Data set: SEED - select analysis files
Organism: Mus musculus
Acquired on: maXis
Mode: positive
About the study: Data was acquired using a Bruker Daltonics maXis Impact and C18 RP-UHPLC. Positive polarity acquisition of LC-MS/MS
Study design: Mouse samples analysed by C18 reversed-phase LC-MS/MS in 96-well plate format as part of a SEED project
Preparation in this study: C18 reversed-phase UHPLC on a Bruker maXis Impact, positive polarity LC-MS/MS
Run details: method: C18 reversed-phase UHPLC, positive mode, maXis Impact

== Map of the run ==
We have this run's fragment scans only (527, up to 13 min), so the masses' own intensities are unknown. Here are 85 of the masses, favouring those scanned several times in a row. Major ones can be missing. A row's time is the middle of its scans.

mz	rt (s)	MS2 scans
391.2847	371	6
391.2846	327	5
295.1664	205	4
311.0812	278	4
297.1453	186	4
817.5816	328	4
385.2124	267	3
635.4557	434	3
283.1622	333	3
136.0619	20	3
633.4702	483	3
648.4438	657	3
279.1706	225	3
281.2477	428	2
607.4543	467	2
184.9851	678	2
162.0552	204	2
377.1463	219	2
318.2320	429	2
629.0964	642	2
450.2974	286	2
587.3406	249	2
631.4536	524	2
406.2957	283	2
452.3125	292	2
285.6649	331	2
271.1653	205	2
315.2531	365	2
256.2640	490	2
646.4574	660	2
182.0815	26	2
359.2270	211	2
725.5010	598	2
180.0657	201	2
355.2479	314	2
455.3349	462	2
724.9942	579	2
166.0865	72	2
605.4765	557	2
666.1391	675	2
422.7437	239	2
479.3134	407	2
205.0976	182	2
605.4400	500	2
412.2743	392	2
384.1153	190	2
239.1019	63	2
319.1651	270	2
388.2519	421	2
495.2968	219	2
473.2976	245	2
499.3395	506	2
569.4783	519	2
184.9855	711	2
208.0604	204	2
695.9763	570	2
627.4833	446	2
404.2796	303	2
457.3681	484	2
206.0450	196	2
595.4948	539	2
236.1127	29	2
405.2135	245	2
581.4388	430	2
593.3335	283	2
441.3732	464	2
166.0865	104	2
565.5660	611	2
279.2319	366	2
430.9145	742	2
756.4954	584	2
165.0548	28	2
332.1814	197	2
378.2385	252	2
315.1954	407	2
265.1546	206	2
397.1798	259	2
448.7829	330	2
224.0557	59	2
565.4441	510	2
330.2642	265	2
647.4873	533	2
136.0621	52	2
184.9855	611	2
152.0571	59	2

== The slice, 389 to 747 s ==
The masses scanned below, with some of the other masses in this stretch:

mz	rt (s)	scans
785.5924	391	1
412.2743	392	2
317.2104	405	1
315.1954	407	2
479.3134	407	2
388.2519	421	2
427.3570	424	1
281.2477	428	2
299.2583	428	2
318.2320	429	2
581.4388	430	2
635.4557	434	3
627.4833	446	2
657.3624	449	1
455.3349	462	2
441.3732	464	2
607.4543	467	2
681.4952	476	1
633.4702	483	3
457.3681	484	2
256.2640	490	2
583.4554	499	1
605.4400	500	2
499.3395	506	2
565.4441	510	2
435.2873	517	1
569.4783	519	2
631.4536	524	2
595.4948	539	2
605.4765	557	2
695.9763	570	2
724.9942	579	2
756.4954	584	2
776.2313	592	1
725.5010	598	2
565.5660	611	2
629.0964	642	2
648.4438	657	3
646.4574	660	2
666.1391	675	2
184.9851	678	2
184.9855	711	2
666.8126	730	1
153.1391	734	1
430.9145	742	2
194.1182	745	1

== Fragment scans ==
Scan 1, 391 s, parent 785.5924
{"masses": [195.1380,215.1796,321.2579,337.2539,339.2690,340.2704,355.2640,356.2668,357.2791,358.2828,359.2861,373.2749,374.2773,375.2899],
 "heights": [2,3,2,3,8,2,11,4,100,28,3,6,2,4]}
The ion is C48H81O8+. Likely class: Steroids and steroid derivatives.
Annotated peaks: m/z 339.2690 C24H35O+ | m/z 355.2640 C24H35O2+ | m/z 357.2791 C24H37O2+ | m/z 373.2749 C24H37O3+

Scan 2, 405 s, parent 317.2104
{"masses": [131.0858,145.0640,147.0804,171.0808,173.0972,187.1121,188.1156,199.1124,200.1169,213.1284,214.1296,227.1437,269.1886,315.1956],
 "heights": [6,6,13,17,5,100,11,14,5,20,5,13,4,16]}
Low-mass fragments fit 131.0858 C10H11+. Ranked ion formulas (unconfirmed): C20H29O3+ 0.31. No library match.

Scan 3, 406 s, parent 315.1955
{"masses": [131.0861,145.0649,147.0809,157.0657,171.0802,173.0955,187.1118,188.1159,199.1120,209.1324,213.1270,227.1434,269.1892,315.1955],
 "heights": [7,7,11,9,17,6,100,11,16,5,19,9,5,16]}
Putatively 1,4a-dimethyl-9-oxo-7-propan-2-yl-3,4,10,10a-tetrahydro-2H-phenanthrene-1-carboxylic acid (C20H26O3, [M+H]+): CC(C)c1ccc2c(c1)C(=O)CC1C(C)(C(=O)O)CCCC21C Stereochemistry is not determined.
Annotated peaks: m/z 131.0861 C10H11+ | m/z 145.0649 C10H9O+ | m/z 147.0809 C10H11O+ | m/z 157.0657 C11H9O+ | m/z 171.0802 C12H11O+ | m/z 187.1118 C13H15O+ | m/z 199.1120 C14H15O+ | m/z 209.1324 C16H17+ | m/z 213.1270 C15H17O+ | m/z 227.1434 C16H19O+ loss of C4H8O2 | m/z 315.1955 precursor

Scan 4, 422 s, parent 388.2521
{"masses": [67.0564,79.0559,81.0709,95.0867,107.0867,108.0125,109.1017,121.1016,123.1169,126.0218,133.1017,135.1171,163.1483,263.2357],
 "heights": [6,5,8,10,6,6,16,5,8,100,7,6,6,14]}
FA 18:2 amide of taurine, C20H37NO4S, [M+H]+ (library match).
Annotated peaks: m/z 81.0709 C6H9+ | m/z 95.0867 C7H11+ | m/z 107.0867 C8H11+ | m/z 108.0125 C2H6NO2S+ | m/z 109.1017 C8H13+ | m/z 121.1016 C9H13+ | m/z 123.1169 C9H15+ | m/z 126.0218 C2H8NO3S+ | m/z 133.1017 C10H13+ | m/z 135.1171 C10H15+ | m/z 163.1483 C12H19+

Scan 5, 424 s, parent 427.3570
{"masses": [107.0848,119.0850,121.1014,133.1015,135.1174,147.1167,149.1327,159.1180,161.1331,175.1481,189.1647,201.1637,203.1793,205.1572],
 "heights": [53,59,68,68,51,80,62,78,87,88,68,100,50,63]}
The ion is C29H47O2+.
Annotated peaks: m/z 119.0850 C9H11+ | m/z 121.1014 C9H13+ | m/z 133.1015 C10H13+ | m/z 135.1174 C10H15+ | m/z 147.1167 C11H15+ | m/z 149.1327 C11H17+ | m/z 159.1180 C12H15+ | m/z 161.1331 C12H17+ | m/z 175.1481 C13H19+ | m/z 189.1647 C14H21+ | m/z 201.1637 C15H21+ | m/z 203.1793 C15H23+

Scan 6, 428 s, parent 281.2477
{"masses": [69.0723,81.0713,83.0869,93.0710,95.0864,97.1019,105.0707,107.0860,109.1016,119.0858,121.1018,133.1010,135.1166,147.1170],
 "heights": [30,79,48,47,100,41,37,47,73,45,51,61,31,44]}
The ion is C18H33O2+. Likely class: Fatty Acyls.
Annotated peaks: m/z 93.0710 C7H9+ | m/z 95.0864 C7H11+ | m/z 97.1019 C7H13+ | m/z 105.0707 C8H9+ | m/z 107.0860 C8H11+ | m/z 109.1016 C8H13+ | m/z 119.0858 C9H11+ | m/z 121.1018 C9H13+ | m/z 133.1010 C10H13+ | m/z 135.1166 C10H15+ | m/z 147.1170 C11H15+

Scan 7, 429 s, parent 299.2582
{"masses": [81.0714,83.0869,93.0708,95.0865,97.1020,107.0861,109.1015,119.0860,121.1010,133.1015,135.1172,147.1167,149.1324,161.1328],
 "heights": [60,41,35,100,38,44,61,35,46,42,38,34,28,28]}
A weak lead: FA 18:1;O, C18H34O3, [M+H]+.
Annotated peaks: m/z 93.0708 C7H9+ | m/z 95.0865 C7H11+ | m/z 97.1020 C7H13+ | m/z 107.0861 C8H11+ | m/z 109.1015 C8H13+ | m/z 119.0860 C9H11+ | m/z 121.1010 C9H13+ | m/z 133.1015 C10H13+ | m/z 135.1172 C10H15+ | m/z 147.1167 C11H15+ | m/z 149.1324 C11H17+ | m/z 161.1328 C12H17+

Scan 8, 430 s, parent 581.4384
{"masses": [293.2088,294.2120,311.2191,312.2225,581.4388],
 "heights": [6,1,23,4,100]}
Likely formula C32H62O7 ([M+Na]+, ion C32H62NaO7+).
Annotated peaks: m/z 293.2088 C16H30NaO3+ | m/z 311.2191 C16H32NaO4+ | m/z 581.4388 precursor

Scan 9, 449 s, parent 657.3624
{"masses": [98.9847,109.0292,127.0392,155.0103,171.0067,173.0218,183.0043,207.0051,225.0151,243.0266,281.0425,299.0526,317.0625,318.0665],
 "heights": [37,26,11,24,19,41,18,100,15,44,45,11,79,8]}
Low-mass fragments fit 127.0392 C6H7O3+, 109.0292 C6H5O2+. No confident formula. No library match.

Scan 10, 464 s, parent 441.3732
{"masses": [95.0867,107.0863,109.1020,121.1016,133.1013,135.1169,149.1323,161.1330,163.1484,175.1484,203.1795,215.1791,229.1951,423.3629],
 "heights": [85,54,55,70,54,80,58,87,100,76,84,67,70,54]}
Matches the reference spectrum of Soyaspongenol C. Formula C30H48O2, ion [M+H]+, structure CC1(C)C=CC2(C)CCC3(C)C(=CCC4C5(C)CCC(O)C(C)(CO)C5CCC43C)C2C1. Belongs to Prenol lipids.
Annotated peaks: m/z 95.0867 C7H11+ | m/z 107.0863 C8H11+ | m/z 109.1020 C8H13+ | m/z 121.1016 C9H13+ | m/z 133.1013 C10H13+ | m/z 135.1169 C10H15+ | m/z 149.1323 C11H17+ | m/z 161.1330 C12H17+ | m/z 163.1484 C12H19+ | m/z 175.1484 C13H19+ | m/z 203.1795 C15H23+ | m/z 215.1791 C16H23+ | m/z 229.1951 C17H25+ | m/z 423.3629 C30H47O+ loss of H2O

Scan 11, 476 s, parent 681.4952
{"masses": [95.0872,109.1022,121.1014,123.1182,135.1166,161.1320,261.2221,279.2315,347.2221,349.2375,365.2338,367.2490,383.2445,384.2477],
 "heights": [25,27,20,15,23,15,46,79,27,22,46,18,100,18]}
Low-mass fragments fit 135.1166 C10H15+, 121.1014 C9H13+. No confident formula. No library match.

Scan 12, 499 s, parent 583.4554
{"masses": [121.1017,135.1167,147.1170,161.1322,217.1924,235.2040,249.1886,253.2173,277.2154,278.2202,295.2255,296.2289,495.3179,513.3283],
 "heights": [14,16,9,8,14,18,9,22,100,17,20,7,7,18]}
Low-mass fragments fit 161.1322 C12H17+, 147.1170 C11H15+, 135.1167 C10H15+, 121.1017 C9H13+. Ranked ion formulas (unconfirmed): C32H64NaO7+ 0.17. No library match.

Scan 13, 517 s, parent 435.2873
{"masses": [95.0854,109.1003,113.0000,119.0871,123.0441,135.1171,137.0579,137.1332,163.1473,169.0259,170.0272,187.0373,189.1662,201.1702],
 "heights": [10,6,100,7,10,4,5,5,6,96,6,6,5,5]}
Likely formula C22H43O6P ([M+H]+, ion C22H44O6P+).
Annotated peaks: m/z 95.0854 C7H11+ | m/z 113.0000 CH6O4P+ | m/z 123.0441 C7H7O2+ | m/z 135.1171 C10H15+ | m/z 137.1332 C10H17+ | m/z 169.0259 C4H10O5P+ | m/z 187.0373 C4H12O6P+
Possible structures for C22H43O6P [M+H]+ (probability): CCCCCCCCC=CCCCCCCC=COCC(O)COP(=O)(O)OC (in silico): 15% | something else: 85%

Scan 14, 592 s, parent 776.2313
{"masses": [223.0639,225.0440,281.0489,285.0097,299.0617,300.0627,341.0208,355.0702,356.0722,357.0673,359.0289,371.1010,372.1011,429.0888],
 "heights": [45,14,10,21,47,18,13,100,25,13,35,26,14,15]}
Reads as siloxane background ion.

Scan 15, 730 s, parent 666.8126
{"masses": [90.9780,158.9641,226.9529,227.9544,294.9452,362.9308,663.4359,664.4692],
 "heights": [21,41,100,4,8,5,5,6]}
Reads as inorganic or metal-containing ion.

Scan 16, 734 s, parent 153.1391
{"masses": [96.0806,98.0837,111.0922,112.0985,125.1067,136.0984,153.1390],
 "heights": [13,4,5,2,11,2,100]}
The ion is C9H17N2+. Likely class: Azepanes.
Annotated peaks: m/z 96.0806 C6H10N+ loss of C3H7N | m/z 111.0922 C6H11N2+ loss of C3H6 | m/z 125.1067 C7H13N2+ loss of C2H4 | m/z 153.1390 precursor

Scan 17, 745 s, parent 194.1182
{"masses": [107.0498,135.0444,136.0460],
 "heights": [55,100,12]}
The ion is C11H16NO2+.
Annotated peaks: m/z 107.0498 C7H7O+ loss of C4H9NO | m/z 135.0444 C8H7O2+ loss of C3H9N
Possible structures (probability): (4-carboxyphenyl)methyl-trimethylazanium, C[N+](C)(C)Cc1ccc(C(=O)O)cc1 as [M]+: 14% | 2-phenyl-2-(trimethylazaniumyl)acetate, C[N+](C)(C)C(C(=O)[O-])c1ccccc1 as [M+H]+: 3% | C[N+](C)(C)CC(=O)c1ccc(O)cc1 as [M]+ (in silico): 3% | something else: 80%

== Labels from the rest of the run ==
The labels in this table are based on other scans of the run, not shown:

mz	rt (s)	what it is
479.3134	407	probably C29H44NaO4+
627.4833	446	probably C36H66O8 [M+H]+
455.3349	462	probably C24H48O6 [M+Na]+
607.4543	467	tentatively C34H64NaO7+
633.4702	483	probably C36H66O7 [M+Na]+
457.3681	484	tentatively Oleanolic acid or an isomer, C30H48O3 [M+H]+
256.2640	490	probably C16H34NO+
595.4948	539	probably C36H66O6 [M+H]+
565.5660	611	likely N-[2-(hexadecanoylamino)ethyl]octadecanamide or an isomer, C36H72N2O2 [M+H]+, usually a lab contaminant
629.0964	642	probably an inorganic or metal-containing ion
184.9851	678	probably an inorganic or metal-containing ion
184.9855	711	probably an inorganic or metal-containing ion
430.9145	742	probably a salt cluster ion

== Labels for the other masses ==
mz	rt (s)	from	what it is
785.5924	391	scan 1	C48H81O8+
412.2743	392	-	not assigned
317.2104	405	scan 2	not assigned
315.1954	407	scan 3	putatively 1,4a-dimethyl-9-oxo-7-propan-2-yl-3,4,10,10a-tetrahydro-2H-phenanthrene-1-carboxylic acid, C20H26O3 [M+H]+
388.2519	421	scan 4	putatively FA 18:2 amide of taurine, C20H37NO4S [M+H]+
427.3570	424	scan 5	C29H47O2+
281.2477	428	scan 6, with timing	probably [M+H-H2O]+ of the molecule that gives 299.2583 (tentatively FA 18:1;O)
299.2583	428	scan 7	tentatively FA 18:1;O, C18H34O3 [M+H]+
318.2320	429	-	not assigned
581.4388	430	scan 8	probably C32H62O7 [M+Na]+
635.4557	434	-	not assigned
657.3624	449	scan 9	not assigned
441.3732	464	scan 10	putatively Soyaspongenol C, C30H48O2 [M+H]+
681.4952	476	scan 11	not assigned
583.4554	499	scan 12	not assigned
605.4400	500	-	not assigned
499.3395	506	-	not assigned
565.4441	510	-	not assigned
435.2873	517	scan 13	probably C22H43O6P [M+H]+
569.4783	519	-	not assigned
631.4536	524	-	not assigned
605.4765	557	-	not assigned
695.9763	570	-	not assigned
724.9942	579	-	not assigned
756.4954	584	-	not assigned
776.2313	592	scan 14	probably a siloxane background ion
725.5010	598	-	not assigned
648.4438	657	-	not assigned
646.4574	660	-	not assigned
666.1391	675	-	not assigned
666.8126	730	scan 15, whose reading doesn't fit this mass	not assigned
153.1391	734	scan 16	C9H17N2+
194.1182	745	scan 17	C11H16NO2+

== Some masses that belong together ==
- At 428 s, 2 masses probably come from one molecule, tentatively FA 18:1;O (C18H34O3): 299.2583 [M+H]+ and 281.2477 [M+H-H2O]+.